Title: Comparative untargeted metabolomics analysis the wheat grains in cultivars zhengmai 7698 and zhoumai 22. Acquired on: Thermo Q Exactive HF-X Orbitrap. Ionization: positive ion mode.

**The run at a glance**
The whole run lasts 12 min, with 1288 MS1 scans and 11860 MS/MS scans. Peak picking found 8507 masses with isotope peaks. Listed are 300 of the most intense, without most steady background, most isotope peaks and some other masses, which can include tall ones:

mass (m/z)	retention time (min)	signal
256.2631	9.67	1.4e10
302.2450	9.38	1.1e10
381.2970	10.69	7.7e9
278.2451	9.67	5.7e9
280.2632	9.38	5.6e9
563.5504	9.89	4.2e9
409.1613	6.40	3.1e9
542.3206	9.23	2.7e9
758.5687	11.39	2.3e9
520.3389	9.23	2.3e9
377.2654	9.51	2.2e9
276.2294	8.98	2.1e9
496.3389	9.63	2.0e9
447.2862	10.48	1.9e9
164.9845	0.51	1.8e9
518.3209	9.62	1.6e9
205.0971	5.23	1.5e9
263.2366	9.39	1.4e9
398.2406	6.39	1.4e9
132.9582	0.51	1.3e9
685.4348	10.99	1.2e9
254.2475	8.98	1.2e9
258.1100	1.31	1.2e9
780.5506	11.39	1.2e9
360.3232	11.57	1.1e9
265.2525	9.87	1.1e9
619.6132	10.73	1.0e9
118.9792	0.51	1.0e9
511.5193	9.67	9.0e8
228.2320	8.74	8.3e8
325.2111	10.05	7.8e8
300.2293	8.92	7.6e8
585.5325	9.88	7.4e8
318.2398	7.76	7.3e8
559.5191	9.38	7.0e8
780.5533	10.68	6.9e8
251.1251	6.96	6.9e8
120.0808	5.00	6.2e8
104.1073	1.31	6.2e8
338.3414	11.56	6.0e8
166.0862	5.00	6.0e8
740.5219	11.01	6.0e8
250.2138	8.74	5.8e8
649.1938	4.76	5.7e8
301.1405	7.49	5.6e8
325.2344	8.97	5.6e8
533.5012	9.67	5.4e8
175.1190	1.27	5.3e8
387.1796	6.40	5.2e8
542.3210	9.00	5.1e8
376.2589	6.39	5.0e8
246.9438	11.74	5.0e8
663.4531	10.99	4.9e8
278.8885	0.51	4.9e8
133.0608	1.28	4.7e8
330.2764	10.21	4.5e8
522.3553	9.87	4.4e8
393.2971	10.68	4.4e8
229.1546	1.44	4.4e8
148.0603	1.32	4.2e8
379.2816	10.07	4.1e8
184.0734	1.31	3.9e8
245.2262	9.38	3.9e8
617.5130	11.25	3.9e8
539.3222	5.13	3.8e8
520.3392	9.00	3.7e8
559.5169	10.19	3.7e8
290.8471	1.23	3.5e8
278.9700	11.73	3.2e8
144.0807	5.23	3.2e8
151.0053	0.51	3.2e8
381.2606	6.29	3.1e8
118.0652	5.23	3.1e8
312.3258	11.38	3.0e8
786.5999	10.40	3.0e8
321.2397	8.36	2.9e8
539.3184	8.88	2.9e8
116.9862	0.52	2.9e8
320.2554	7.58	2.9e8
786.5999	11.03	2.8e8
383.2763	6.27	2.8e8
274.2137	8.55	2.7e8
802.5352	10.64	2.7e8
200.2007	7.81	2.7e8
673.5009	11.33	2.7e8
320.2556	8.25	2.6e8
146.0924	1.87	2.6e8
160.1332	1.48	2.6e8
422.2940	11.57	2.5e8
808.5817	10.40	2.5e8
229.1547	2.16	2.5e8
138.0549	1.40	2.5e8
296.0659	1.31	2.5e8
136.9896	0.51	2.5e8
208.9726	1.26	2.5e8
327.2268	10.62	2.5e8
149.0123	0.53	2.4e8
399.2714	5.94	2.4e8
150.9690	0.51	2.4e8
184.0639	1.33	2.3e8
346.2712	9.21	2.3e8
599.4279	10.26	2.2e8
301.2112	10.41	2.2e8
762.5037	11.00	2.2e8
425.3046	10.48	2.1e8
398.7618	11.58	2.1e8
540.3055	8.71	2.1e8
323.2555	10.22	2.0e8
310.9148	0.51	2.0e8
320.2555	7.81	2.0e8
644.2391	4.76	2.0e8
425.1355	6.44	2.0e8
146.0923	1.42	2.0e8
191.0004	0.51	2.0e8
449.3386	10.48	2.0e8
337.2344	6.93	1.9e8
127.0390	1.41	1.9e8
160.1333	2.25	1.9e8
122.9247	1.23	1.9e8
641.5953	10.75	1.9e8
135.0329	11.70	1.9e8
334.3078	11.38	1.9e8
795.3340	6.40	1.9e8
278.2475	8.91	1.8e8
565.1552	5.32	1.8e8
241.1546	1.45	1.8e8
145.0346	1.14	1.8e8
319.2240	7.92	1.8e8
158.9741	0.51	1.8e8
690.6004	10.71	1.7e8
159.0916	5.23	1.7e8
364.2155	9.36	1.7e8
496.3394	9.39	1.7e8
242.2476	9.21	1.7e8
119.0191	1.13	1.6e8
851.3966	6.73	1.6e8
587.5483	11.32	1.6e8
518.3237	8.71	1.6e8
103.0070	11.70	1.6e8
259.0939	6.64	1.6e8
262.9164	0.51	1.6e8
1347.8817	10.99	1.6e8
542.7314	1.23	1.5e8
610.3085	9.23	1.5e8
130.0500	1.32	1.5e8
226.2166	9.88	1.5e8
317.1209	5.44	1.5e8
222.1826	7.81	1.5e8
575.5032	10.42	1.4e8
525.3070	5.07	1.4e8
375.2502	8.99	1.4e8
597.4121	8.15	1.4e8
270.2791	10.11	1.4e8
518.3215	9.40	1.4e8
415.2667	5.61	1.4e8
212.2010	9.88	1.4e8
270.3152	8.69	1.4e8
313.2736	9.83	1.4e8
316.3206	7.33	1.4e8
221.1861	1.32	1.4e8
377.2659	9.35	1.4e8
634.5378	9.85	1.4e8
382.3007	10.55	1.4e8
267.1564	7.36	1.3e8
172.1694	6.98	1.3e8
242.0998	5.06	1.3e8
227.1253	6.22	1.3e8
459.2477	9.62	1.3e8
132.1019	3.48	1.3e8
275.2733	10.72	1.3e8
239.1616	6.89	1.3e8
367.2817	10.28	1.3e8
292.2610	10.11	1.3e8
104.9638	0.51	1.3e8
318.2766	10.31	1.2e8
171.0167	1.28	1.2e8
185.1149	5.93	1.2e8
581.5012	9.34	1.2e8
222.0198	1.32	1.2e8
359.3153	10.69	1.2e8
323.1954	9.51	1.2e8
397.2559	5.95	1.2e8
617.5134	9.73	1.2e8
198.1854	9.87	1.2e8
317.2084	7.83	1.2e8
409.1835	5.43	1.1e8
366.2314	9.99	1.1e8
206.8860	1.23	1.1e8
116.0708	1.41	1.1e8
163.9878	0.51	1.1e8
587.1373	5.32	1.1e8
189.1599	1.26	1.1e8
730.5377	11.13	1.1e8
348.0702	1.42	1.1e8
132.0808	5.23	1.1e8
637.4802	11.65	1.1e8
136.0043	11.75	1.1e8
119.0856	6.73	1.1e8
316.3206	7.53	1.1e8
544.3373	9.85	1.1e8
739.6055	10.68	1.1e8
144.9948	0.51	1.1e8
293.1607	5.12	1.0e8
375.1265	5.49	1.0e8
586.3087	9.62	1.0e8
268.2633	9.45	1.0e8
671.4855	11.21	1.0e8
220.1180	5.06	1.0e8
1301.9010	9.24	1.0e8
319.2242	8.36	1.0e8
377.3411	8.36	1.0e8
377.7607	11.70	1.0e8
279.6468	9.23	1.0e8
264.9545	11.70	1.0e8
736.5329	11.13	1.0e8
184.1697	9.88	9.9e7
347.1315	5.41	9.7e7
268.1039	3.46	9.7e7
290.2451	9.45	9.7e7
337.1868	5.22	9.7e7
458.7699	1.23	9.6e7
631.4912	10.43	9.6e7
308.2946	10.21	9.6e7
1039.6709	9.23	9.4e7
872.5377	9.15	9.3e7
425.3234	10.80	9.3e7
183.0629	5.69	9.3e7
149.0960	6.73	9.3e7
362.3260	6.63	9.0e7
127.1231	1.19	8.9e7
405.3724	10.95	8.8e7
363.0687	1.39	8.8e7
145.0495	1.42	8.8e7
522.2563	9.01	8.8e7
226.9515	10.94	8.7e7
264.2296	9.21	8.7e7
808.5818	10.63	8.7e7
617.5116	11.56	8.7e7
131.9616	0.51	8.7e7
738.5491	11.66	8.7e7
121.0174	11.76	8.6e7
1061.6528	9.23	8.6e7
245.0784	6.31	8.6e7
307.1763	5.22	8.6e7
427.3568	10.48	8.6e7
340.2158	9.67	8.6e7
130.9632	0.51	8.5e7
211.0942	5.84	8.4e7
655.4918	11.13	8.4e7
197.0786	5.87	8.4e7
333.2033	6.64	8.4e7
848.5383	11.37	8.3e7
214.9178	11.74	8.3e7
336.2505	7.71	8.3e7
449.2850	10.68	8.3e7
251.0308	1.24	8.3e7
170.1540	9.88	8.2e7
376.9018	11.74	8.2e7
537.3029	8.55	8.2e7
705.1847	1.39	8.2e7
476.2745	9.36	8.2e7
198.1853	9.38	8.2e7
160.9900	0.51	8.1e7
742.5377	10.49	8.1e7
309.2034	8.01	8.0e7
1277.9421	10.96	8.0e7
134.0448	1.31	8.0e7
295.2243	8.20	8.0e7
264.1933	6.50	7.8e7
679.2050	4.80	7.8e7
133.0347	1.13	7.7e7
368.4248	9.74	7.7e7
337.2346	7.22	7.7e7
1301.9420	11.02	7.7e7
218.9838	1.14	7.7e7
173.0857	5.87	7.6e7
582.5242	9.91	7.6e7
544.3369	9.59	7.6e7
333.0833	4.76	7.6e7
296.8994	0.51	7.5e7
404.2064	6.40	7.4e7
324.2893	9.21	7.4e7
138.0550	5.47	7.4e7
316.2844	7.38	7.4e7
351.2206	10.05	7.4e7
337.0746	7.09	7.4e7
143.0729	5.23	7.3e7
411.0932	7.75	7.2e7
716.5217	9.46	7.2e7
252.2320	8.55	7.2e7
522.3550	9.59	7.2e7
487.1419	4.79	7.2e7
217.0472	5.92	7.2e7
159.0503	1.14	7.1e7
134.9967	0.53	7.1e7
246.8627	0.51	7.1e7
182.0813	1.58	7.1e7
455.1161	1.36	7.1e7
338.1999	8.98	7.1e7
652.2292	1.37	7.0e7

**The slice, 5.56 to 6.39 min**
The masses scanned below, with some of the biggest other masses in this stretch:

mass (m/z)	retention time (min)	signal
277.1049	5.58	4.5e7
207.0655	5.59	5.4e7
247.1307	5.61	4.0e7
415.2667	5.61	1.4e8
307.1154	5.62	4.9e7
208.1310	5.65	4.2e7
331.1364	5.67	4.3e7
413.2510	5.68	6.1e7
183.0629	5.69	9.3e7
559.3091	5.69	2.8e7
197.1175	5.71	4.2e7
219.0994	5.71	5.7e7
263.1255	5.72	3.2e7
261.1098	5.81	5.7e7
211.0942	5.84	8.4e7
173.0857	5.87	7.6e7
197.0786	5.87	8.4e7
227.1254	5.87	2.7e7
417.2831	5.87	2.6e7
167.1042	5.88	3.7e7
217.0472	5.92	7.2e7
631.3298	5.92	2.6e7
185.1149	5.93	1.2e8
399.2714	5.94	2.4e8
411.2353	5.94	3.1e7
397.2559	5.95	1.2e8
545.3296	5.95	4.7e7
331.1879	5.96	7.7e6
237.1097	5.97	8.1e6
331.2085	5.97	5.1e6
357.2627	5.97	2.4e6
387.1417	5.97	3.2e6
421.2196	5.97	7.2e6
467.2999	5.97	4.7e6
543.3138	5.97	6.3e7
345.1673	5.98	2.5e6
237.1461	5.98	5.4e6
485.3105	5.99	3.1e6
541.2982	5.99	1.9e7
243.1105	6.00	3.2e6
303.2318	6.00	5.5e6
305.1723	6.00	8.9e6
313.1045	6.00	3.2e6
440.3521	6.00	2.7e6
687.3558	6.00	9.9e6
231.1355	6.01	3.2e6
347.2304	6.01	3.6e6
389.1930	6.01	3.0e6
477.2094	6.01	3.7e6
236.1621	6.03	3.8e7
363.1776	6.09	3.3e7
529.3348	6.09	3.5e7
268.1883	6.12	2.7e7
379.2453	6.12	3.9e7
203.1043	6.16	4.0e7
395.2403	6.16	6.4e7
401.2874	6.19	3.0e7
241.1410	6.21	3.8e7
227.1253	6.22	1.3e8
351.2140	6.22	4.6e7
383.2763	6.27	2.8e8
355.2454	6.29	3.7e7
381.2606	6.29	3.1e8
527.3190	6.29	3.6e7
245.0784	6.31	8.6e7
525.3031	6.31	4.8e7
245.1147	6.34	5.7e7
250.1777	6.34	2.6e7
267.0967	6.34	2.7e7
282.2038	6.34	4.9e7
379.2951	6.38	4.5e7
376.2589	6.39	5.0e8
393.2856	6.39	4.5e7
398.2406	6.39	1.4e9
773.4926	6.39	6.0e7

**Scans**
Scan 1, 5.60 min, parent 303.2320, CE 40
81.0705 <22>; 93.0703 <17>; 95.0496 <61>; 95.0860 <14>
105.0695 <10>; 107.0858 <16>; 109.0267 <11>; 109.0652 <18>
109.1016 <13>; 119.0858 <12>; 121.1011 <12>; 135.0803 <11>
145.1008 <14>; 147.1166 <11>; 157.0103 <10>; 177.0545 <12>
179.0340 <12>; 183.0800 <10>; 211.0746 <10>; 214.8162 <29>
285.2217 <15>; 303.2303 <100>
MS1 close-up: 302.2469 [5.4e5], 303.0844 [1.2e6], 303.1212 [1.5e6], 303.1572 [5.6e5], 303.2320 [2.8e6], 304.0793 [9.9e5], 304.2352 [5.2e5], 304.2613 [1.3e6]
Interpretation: By mass alone: 147.1166 C11H15+, 145.1008 C11H13+, 121.1011 C9H13+, 119.0858 C9H11+, 109.1016 C8H13+, 109.0652 C7H9O+, 107.0858 C8H11+, 105.0695 C8H9+, 95.0860 C7H11+, 95.0496 C6H7O+, 93.0703 C7H9+, 81.0705 C6H9+. The spectrum may be mixed.

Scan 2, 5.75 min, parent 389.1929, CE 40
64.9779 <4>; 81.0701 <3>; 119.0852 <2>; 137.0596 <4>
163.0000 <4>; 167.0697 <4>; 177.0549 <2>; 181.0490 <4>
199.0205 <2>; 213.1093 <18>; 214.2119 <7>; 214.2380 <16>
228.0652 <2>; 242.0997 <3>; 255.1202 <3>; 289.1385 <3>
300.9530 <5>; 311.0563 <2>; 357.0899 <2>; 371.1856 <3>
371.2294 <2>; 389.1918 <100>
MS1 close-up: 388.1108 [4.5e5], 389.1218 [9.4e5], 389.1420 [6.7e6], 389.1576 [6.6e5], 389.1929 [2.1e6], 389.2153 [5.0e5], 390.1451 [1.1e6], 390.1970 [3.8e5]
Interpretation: Ion formula probably C20H30NaO6+. The spectrum may be mixed.

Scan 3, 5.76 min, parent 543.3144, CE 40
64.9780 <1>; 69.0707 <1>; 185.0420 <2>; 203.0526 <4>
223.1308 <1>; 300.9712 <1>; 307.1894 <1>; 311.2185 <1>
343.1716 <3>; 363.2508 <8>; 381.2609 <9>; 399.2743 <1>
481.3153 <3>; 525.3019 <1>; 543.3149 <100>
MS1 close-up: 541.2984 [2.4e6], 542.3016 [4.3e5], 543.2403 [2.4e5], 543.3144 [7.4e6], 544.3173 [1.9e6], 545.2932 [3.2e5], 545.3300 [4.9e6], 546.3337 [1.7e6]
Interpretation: Ion C26H48NaO10+, likely [M+Na]+ of C26H48O10; structure open. Estimated probability 0.81.
Annotated peaks:
  69.0707 C5H9+
  185.0420 C6H10NaO5+
  203.0526 C6H12NaO6+
  223.1308 C11H20NaO3+
  307.1894 C16H28NaO4+
  363.2508 C20H36NaO4+
  381.2609 C20H38NaO5+
  481.3153 C25H46NaO7+
  543.3149 C26H48NaO10+ precursor

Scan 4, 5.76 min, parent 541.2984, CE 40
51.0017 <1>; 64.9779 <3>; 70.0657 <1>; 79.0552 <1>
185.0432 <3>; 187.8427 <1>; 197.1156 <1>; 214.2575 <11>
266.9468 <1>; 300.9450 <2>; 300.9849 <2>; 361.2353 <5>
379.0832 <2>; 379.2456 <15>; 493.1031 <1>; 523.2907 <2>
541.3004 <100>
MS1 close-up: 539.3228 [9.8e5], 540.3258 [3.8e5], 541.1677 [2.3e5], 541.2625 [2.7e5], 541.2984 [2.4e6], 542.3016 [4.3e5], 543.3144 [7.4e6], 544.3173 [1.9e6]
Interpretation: Ion C26H46NaO10+, likely [M+Na]+ of C26H46O10; structure open. This scan alone may not settle the call. Estimated probability 0.92.
Annotated peaks:
  79.0552 C6H7+
  185.0432 C6H10NaO5+
  197.1156 C9H18NaO3+
  361.2353 C20H34NaO4+
  379.2456 C20H36NaO5+
  523.2907 C26H44NaO9+
  541.3004 C26H46NaO10+ precursor

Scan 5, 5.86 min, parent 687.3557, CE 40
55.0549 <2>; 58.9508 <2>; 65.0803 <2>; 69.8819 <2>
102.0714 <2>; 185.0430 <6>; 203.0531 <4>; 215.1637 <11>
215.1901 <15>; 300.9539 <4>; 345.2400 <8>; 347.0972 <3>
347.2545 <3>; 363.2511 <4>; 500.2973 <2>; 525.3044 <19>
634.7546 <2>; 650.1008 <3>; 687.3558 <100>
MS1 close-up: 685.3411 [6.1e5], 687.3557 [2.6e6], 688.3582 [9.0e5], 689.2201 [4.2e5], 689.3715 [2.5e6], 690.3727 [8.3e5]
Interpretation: Ion formula probably C32H56NaO14+. Estimated probability 0.82.
Annotated peaks:
  55.0549 C4H7+
  185.0430 C6H10NaO5+
  203.0531 C6H12NaO6+
  345.2400 C20H34NaO3+
  363.2511 C20H36NaO4+
  525.3044 C26H46NaO9+
  687.3558 C32H56NaO14+ precursor

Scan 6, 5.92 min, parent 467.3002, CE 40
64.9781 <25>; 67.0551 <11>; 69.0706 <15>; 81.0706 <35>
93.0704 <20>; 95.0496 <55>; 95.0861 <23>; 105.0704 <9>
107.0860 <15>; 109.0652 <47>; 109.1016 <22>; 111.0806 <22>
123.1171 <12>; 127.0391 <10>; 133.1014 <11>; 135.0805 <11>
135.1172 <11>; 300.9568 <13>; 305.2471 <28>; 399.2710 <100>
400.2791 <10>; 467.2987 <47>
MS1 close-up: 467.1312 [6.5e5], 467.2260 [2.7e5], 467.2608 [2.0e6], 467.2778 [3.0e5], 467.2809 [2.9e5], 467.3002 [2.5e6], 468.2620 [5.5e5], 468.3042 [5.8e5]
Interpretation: Ion formula C26H43O7+; adduct and structure open. Another ion of the same compound would help confirm this. Estimated probability 0.90. The spectrum may be mixed.
Annotated peaks:
  67.0551 C5H7+
  69.0706 C5H9+
  81.0706 C6H9+
  93.0704 C7H9+
  95.0496 C6H7O+
  95.0861 C7H11+
  105.0704 C8H9+
  107.0860 C8H11+
  109.0652 C7H9O+
  109.1016 C8H13+
  111.0806 C7H11O+
  123.1171 C9H15+
  127.0391 C6H7O3+
  133.1014 C10H13+
  135.0805 C9H11O+
  135.1172 C10H15+
  305.2471 C20H33O2+
  467.2987 C26H43O7+ precursor

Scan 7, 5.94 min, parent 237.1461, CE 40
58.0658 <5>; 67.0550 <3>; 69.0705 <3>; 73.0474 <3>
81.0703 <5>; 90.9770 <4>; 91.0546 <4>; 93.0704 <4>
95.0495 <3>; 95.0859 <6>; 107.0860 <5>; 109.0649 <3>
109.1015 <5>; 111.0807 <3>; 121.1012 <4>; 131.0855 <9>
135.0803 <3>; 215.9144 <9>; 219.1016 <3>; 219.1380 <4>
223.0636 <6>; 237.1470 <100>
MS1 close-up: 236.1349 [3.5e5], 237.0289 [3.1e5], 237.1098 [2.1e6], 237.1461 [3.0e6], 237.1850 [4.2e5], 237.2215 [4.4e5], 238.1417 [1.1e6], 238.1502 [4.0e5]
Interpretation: Ion C12H22NaO3+, likely [M+Na]+ of C12H22O3; structure open. Estimated probability 0.78. The spectrum may be mixed.
Annotated peaks:
  67.0550 C5H7+
  69.0705 C5H9+
  81.0703 C6H9+
  91.0546 C7H7+
  93.0704 C7H9+
  95.0495 C6H7O+
  95.0859 C7H11+
  107.0860 C8H11+
  109.0649 C7H9O+
  109.1015 C8H13+
  111.0807 C7H11O+
  121.1012 C9H13+
  131.0855 C10H11+
  135.0803 C9H11O+
  237.1470 C12H22NaO3+ precursor

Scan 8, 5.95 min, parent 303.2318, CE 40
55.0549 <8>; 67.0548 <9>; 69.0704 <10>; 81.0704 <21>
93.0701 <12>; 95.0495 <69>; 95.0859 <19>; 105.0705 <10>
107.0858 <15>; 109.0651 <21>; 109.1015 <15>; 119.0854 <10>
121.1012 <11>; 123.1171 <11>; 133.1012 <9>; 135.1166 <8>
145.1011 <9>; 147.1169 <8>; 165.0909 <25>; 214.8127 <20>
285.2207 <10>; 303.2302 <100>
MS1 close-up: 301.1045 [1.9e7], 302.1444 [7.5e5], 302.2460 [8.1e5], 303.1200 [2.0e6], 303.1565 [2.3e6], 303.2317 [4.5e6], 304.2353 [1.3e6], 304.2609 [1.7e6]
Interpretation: Tentative formulas, best first: C20H31O2+ 0.93. Assuming C20H31O2+: fragment formulas: 285.2207 C20H29O+, 165.0909 C10H13O2+, 147.1169 C11H15+, 145.1011 C11H13+, 135.1166 C10H15+, 133.1012 C10H13+, 123.1171 C9H15+, 121.1012 C9H13+, 119.0854 C9H11+, 109.1015 C8H13+, 109.0651 C7H9O+, 107.0858 C8H11+, 105.0705 C8H9+, 95.0859 C7H11+, 95.0495 C6H7O+, 93.0701 C7H9+, 81.0704 C6H9+, 69.0704 C5H9+, 67.0548 C5H7+, 55.0549 C4H7+. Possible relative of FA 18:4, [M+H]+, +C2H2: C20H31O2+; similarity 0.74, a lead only. The spectrum may be mixed.

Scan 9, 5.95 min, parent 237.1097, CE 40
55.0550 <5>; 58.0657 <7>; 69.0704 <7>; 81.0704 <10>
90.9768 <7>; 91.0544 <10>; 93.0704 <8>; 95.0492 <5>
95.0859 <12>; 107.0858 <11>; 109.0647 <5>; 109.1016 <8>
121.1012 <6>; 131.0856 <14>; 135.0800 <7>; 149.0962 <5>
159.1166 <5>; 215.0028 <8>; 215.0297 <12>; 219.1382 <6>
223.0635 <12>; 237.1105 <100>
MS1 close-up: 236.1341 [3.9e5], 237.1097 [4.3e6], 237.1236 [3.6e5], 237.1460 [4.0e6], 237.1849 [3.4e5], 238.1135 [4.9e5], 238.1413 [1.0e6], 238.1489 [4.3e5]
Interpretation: Ion C11H18NaO4+, likely [M+Na]+ of C11H18O4; structure open. Estimated probability 0.85. The spectrum may be mixed.
Annotated peaks:
  55.0550 C4H7+
  69.0704 C5H9+
  81.0704 C6H9+
  91.0544 C7H7+
  93.0704 C7H9+
  95.0492 C6H7O+
  95.0859 C7H11+
  107.0858 C8H11+
  109.0647 C7H9O+
  109.1016 C8H13+
  121.1012 C9H13+
  131.0856 C10H11+
  135.0800 C9H11O+
  149.0962 C10H13O+
  237.1105 C11H18NaO4+ precursor

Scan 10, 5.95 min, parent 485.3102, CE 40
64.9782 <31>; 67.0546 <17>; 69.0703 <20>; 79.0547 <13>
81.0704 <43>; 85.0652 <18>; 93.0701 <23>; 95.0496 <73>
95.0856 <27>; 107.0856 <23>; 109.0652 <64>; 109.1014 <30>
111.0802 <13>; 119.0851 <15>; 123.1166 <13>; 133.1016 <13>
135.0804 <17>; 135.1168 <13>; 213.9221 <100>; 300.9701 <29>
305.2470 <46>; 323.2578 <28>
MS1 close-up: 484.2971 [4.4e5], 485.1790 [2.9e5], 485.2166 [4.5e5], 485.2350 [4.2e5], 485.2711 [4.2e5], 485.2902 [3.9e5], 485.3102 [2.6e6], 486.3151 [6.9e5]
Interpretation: Ion formula C26H45O8+; adduct and structure open. Estimated probability 0.98.
Annotated peaks:
  67.0546 C5H7+
  69.0703 C5H9+
  79.0547 C6H7+
  81.0704 C6H9+
  85.0652 C5H9O+
  93.0701 C7H9+
  95.0496 C6H7O+
  95.0856 C7H11+
  107.0856 C8H11+
  109.0652 C7H9O+
  109.1014 C8H13+
  111.0802 C7H11O+
  119.0851 C9H11+
  123.1166 C9H15+
  133.1016 C10H13+
  135.0804 C9H11O+
  135.1168 C10H15+
  305.2470 C20H33O2+
  323.2578 C20H35O3+

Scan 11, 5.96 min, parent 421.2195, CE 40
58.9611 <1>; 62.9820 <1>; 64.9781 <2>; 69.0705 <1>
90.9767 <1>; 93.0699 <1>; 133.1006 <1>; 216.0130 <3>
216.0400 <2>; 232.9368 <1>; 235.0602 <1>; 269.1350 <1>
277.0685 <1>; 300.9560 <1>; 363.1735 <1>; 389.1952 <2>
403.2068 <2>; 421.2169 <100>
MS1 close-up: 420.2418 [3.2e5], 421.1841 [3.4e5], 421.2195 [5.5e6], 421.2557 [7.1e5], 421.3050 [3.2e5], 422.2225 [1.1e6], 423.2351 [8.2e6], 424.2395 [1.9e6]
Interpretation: Precursor loses CH4O to 389.1952. By mass alone: 93.0699 C7H9+, 69.0705 C5H9+.

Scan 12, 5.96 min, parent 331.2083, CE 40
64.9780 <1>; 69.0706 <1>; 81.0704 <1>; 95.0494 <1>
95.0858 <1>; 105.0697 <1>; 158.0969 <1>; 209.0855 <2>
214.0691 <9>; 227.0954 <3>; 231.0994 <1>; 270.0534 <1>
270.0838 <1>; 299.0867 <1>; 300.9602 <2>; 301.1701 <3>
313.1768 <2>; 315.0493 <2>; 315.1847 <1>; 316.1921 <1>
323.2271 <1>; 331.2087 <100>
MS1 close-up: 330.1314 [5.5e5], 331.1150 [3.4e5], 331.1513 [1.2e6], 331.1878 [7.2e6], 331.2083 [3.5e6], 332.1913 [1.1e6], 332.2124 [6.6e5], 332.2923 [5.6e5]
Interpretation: By mass alone: 105.0697 C8H9+, 95.0858 C7H11+, 95.0494 C6H7O+, 81.0704 C6H9+, 69.0706 C5H9+. The spectrum may be mixed.

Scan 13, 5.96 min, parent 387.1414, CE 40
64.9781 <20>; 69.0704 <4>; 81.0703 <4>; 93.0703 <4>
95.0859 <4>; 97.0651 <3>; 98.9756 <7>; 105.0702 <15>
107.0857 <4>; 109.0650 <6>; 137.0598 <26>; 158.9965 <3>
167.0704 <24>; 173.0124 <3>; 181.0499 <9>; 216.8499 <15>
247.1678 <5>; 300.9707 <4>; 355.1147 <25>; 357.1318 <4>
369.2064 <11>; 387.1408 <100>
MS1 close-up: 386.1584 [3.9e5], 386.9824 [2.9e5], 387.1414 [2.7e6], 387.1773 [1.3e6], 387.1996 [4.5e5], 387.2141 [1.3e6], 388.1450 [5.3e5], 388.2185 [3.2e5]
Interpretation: By mass alone: 109.0650 C7H9O+, 107.0857 C8H11+, 105.0702 C8H9+, 97.0651 C6H9O+, 95.0859 C7H11+, 93.0703 C7H9+, 81.0703 C6H9+, 69.0704 C5H9+. The spectrum may be mixed.

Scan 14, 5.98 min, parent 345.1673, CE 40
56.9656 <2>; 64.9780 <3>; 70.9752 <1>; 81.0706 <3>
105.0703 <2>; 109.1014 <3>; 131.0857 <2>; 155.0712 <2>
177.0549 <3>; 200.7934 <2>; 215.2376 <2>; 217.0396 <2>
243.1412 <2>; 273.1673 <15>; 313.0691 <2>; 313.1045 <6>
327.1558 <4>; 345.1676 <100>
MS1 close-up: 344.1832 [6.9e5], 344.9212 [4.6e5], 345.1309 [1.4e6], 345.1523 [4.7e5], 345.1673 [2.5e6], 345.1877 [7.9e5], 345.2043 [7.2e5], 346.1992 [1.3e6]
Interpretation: Ion formula probably C18H26NaO5+. The spectrum may be mixed.

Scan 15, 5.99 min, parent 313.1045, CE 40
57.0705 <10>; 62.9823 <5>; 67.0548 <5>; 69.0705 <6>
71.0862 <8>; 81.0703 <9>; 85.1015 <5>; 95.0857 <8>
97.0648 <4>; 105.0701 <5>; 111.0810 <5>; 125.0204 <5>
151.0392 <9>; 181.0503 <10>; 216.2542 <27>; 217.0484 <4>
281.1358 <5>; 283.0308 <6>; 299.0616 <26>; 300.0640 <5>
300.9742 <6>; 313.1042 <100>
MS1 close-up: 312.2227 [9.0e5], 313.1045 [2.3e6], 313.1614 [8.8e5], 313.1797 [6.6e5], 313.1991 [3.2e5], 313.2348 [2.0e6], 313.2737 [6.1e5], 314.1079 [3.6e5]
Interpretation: By mass alone: 111.0810 C7H11O+, 105.0701 C8H9+, 95.0857 C7H11+, 85.1015 C6H13+, 81.0703 C6H9+, 71.0862 C5H11+, 69.0705 C5H9+, 67.0548 C5H7+, 57.0705 C4H9+. The spectrum may be mixed.

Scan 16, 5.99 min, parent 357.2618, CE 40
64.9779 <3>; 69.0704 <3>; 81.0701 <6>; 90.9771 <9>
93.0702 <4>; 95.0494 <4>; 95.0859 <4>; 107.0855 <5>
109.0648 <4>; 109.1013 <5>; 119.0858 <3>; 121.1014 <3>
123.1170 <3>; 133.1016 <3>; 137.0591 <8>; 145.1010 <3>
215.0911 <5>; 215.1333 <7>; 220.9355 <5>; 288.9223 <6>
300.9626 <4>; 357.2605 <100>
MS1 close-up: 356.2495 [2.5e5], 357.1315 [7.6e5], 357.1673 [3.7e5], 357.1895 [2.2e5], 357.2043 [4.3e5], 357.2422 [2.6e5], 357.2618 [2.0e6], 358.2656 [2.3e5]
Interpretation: By mass alone: 145.1010 C11H13+, 133.1016 C10H13+, 123.1170 C9H15+, 121.1014 C9H13+, 119.0858 C9H11+, 109.1013 C8H13+, 107.0855 C8H11+, 95.0859 C7H11+, 95.0494 C6H7O+, 93.0702 C7H9+, 81.0701 C6H9+, 69.0704 C5H9+.

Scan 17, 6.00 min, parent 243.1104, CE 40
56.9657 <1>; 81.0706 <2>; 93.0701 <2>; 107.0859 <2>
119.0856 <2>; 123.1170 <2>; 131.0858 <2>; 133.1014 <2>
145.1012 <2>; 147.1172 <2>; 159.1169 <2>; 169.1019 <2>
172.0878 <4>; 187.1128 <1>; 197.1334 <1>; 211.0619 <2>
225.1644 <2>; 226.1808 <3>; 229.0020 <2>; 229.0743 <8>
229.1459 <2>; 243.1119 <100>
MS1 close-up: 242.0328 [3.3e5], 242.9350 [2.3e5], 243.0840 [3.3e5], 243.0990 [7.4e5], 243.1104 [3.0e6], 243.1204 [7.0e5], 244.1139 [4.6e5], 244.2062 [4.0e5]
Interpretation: Ion formula probably C12H16N2NaO2+. Another ion of the same compound would help confirm this. Estimated probability 0.79.
Annotated peaks:
  81.0706 C6H9+
  93.0701 C7H9+
  107.0859 C8H11+
  119.0856 C9H11+
  123.1170 C9H15+
  131.0858 C10H11+
  133.1014 C10H13+
  145.1012 C11H13+
  147.1172 C11H15+
  159.1169 C12H15+
  172.0878 C12H12O+•
  243.1119 C12H16N2NaO2+ precursor

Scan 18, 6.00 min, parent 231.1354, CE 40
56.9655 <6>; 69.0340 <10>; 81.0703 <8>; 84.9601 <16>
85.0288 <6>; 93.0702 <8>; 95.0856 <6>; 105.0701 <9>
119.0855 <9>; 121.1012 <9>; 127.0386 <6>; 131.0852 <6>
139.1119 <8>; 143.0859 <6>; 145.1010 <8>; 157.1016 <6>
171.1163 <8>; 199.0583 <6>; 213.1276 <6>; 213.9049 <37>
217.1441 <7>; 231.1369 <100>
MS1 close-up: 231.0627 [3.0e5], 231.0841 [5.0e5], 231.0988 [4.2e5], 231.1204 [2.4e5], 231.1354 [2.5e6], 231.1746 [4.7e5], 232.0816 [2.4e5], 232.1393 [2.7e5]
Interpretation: By mass alone: 157.1016 C12H13+, 121.1012 C9H13+, 119.0855 C9H11+, 105.0701 C8H9+, 95.0856 C7H11+, 93.0702 C7H9+, 85.0288 C4H5O2+, 81.0703 C6H9+, 69.0340 C4H5O+.

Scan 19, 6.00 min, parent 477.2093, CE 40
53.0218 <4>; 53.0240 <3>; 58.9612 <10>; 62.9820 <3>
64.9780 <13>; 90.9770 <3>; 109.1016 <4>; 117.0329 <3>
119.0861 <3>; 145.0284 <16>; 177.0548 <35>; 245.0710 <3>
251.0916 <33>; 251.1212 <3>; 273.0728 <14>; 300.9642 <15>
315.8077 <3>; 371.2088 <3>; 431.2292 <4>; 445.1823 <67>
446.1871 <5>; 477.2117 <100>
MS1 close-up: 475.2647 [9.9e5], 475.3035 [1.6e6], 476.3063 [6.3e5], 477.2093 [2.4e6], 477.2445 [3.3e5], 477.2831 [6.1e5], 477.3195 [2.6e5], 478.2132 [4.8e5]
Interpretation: Ion C23H34NaO9+, likely [M+Na]+ of C23H34O9; structure open. Estimated probability 0.83.
Annotated peaks:
  109.1016 C8H13+
  117.0329 C8H5O+
  145.0284 C9H5O2+
  177.0548 C10H9O3+
  251.0916 C13H15O5+
  371.2088 C19H31O7+
  445.1823 C22H30NaO8+
  477.2117 C23H34NaO9+ precursor

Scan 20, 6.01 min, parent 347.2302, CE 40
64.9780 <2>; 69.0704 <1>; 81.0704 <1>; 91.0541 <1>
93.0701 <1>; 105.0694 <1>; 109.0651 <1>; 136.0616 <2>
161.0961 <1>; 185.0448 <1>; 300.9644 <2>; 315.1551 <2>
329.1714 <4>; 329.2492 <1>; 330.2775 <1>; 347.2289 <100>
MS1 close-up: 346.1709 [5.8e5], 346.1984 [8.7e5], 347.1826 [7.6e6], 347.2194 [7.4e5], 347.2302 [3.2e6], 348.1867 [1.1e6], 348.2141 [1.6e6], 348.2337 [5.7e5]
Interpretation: By mass alone: 109.0651 C7H9O+, 93.0701 C7H9+, 91.0541 C7H7+, 81.0704 C6H9+, 69.0704 C5H9+. The spectrum may be mixed.

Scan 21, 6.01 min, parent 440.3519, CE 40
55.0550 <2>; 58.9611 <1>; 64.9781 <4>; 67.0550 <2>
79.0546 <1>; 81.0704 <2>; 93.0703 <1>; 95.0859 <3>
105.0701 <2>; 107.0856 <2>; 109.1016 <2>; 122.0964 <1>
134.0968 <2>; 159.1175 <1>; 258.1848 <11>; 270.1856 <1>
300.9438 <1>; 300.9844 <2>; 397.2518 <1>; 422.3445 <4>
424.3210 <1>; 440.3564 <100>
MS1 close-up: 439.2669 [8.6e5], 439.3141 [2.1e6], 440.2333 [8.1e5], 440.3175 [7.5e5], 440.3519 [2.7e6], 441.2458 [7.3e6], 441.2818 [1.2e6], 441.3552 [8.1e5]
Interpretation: By mass alone: 159.1175 C12H15+, 134.0968 C9H12N+, 122.0964 C8H12N+, 109.1016 C8H13+, 107.0856 C8H11+, 105.0701 C8H9+, 95.0859 C7H11+, 93.0703 C7H9+, 81.0704 C6H9+, 79.0546 C6H7+, 67.0550 C5H7+, 55.0550 C4H7+.

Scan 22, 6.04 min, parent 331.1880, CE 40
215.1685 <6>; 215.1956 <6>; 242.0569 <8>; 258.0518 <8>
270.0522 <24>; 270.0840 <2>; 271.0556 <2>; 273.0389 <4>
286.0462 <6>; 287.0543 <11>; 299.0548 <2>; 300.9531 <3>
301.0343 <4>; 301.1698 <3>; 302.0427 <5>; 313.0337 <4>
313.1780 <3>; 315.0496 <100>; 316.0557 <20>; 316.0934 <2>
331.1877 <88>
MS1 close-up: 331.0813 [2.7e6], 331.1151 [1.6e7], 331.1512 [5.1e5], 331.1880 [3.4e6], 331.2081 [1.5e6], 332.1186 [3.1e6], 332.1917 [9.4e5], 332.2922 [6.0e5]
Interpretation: Ion formula probably C18H28NaO4+. This scan alone may not settle the call. The spectrum may be mixed.

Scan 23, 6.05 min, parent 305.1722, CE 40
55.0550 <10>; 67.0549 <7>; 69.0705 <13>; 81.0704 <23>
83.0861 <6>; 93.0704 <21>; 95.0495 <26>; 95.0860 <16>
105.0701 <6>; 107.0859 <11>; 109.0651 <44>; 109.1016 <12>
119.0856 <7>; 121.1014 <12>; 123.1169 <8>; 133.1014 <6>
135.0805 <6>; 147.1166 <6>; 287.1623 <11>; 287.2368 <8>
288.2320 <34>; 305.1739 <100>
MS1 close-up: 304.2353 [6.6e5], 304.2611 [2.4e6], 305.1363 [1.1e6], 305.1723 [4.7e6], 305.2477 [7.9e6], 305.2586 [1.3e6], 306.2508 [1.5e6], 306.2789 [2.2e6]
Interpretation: Ion C16H26NaO4+, likely [M+Na]+ of C16H26O4; structure open. Estimated probability 0.77. The spectrum may be mixed.
Annotated peaks:
  55.0550 C4H7+
  67.0549 C5H7+
  69.0705 C5H9+
  81.0704 C6H9+
  83.0861 C6H11+
  93.0704 C7H9+
  95.0495 C6H7O+
  95.0860 C7H11+
  105.0701 C8H9+
  107.0859 C8H11+
  109.0651 C7H9O+
  109.1016 C8H13+
  119.0856 C9H11+
  121.1014 C9H13+
  123.1169 C9H15+
  133.1014 C10H13+
  135.0805 C9H11O+
  147.1166 C11H15+
  287.1623 C16H24NaO3+
  305.1739 C16H26NaO4+ precursor

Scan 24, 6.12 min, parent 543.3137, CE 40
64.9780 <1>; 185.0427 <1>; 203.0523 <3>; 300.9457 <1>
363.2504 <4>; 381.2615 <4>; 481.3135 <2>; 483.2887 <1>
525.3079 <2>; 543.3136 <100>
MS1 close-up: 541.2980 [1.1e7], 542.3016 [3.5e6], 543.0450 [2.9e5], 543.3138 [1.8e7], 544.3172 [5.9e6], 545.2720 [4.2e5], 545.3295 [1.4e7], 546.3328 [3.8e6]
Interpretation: Ion C26H48NaO10+, likely [M+Na]+ of C26H48O10; structure open. Estimated probability 0.97.
Annotated peaks:
  185.0427 C6H10NaO5+
  203.0523 C6H12NaO6+
  363.2504 C20H36NaO4+
  381.2615 C20H38NaO5+
  481.3135 C25H46NaO7+
  543.3136 C26H48NaO10+ precursor

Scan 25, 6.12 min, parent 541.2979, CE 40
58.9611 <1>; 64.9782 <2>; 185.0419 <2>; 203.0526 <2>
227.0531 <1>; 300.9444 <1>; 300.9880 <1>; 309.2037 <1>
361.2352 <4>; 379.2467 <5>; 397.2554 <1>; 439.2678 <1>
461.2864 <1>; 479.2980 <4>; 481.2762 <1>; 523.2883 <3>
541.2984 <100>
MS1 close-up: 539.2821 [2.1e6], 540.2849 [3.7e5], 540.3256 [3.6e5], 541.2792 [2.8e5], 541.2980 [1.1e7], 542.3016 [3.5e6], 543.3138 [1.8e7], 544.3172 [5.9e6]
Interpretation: Ion C26H46NaO10+, likely [M+Na]+ of C26H46O10; structure open. Estimated probability 0.97.
Annotated peaks:
  185.0419 C6H10NaO5+
  203.0526 C6H12NaO6+
  227.0531 C8H12NaO6+
  309.2037 C16H30NaO4+
  361.2352 C20H34NaO4+
  379.2467 C20H36NaO5+
  397.2554 C20H38NaO6+
  439.2678 C22H40NaO7+
  461.2864 C25H42NaO6+
  479.2980 C25H44NaO7+
  481.2762 C24H42NaO8+
  523.2883 C26H44NaO9+
  541.2984 C26H46NaO10+ precursor

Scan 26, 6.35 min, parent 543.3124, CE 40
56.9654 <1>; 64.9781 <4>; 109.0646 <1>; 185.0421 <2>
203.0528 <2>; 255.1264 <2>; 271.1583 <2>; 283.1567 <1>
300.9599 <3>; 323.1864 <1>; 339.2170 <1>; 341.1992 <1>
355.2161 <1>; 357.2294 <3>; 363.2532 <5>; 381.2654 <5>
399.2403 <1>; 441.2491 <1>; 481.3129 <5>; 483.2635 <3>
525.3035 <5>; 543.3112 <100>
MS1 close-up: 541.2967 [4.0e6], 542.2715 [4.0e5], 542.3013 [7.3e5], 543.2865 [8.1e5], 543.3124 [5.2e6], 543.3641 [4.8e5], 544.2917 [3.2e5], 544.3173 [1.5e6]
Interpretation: Precursor loses H2O to 525.3035. Tentative formulas, best first: C26H48N4O4PS+ 0.41.

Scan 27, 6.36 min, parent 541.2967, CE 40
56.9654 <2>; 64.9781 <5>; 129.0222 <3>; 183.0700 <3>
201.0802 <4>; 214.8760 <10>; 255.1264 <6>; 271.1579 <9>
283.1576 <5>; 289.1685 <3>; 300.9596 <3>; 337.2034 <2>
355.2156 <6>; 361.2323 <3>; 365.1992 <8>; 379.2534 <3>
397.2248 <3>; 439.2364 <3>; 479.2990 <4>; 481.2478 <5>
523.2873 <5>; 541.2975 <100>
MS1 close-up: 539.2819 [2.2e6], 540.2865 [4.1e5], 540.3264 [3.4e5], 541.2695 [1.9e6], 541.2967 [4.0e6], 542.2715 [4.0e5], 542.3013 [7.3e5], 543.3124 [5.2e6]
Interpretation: Ion formula C26H46NaO10+; adduct and structure open. This scan alone may not settle the call.

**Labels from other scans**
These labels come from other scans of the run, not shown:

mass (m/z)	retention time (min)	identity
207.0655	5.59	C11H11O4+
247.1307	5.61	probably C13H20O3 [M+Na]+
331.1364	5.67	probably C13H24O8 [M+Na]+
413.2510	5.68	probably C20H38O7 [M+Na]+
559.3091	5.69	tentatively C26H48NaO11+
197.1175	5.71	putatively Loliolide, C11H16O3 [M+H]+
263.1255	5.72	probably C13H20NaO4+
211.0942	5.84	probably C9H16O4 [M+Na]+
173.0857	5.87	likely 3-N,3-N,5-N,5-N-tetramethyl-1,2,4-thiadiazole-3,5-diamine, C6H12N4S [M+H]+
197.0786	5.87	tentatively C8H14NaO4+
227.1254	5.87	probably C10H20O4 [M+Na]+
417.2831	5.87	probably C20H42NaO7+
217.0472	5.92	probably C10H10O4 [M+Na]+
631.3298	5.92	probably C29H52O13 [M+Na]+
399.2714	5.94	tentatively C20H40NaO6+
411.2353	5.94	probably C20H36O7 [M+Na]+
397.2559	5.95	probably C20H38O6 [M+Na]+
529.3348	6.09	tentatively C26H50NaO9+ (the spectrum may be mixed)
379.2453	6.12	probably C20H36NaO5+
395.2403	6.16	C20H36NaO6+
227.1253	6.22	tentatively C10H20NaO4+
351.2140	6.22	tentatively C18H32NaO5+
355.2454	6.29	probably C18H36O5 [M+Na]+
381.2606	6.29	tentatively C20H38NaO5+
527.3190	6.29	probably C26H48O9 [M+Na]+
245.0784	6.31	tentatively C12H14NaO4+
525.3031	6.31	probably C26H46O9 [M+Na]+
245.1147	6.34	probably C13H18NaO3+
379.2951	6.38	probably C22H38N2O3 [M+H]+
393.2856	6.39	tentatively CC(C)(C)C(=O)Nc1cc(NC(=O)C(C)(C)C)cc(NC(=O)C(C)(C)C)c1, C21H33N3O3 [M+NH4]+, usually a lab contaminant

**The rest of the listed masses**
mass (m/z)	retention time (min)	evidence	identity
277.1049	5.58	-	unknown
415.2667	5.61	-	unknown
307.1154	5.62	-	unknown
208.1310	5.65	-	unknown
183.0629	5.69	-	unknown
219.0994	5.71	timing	probably [M+Na]+ of the molecule that gives 197.1175 (putatively Loliolide)
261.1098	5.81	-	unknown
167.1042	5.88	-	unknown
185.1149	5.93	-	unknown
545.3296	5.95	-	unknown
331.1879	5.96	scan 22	tentatively C18H28NaO4+ (the spectrum may be mixed)
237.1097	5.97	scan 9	probably C11H18O4 [M+Na]+ (the spectrum may be mixed)
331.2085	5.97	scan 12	unknown
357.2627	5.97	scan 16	unknown
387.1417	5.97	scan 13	unknown
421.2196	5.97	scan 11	unknown
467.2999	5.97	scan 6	probably C26H43O7+ (the spectrum may be mixed)
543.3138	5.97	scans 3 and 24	probably C26H48O10 [M+Na]+
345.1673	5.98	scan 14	tentatively C18H26NaO5+ (the spectrum may be mixed)
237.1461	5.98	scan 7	probably C12H22O3 [M+Na]+ (the spectrum may be mixed)
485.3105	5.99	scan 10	C26H45O8+
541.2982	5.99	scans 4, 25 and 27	probably C26H46O10 [M+Na]+
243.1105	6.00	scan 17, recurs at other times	tentatively C12H16N2NaO2+ (perhaps background, or a peak's tail)
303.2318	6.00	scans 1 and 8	unknown
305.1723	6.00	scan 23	probably C16H26O4 [M+Na]+ (the spectrum may be mixed)
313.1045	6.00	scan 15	unknown
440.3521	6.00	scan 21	unknown
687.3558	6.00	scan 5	tentatively C32H56NaO14+
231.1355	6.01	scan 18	unknown
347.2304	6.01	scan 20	unknown
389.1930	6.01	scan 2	tentatively C20H30NaO6+ (the spectrum may be mixed)
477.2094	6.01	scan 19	probably C23H34O9 [M+Na]+
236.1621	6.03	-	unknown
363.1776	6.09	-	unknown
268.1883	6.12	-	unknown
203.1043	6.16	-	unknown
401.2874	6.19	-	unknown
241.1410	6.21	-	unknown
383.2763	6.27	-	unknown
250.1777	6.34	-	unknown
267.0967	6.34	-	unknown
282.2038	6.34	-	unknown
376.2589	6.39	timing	probably [M+H]+ of the molecule that gives 393.2856 (C21H33N3O3), usually a lab contaminant
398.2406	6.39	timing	probably [M+Na]+ of the molecule that gives 393.2856 (C21H33N3O3), usually a lab contaminant
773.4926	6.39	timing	probably [2M+Na]+ of the molecule that gives 393.2856 (C21H33N3O3), usually a lab contaminant

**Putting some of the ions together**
- At 5.71 min, 2 masses probably come from one molecule, putatively Loliolide (C11H16O3): 197.1175 [M+H]+ and 219.0994 [M+Na]+.
- At 6.39 min, 4 masses probably come from one molecule, tentatively CC(C)(C)C(=O)Nc1cc(NC(=O)C(C)(C)C)cc(NC(=O)C(C)(C)C)c1 (C21H33N3O3), usually a lab contaminant: 393.2856 [M+NH4]+, 376.2589 [M+H]+, 398.2406 [M+Na]+ and 773.4926 [2M+Na]+.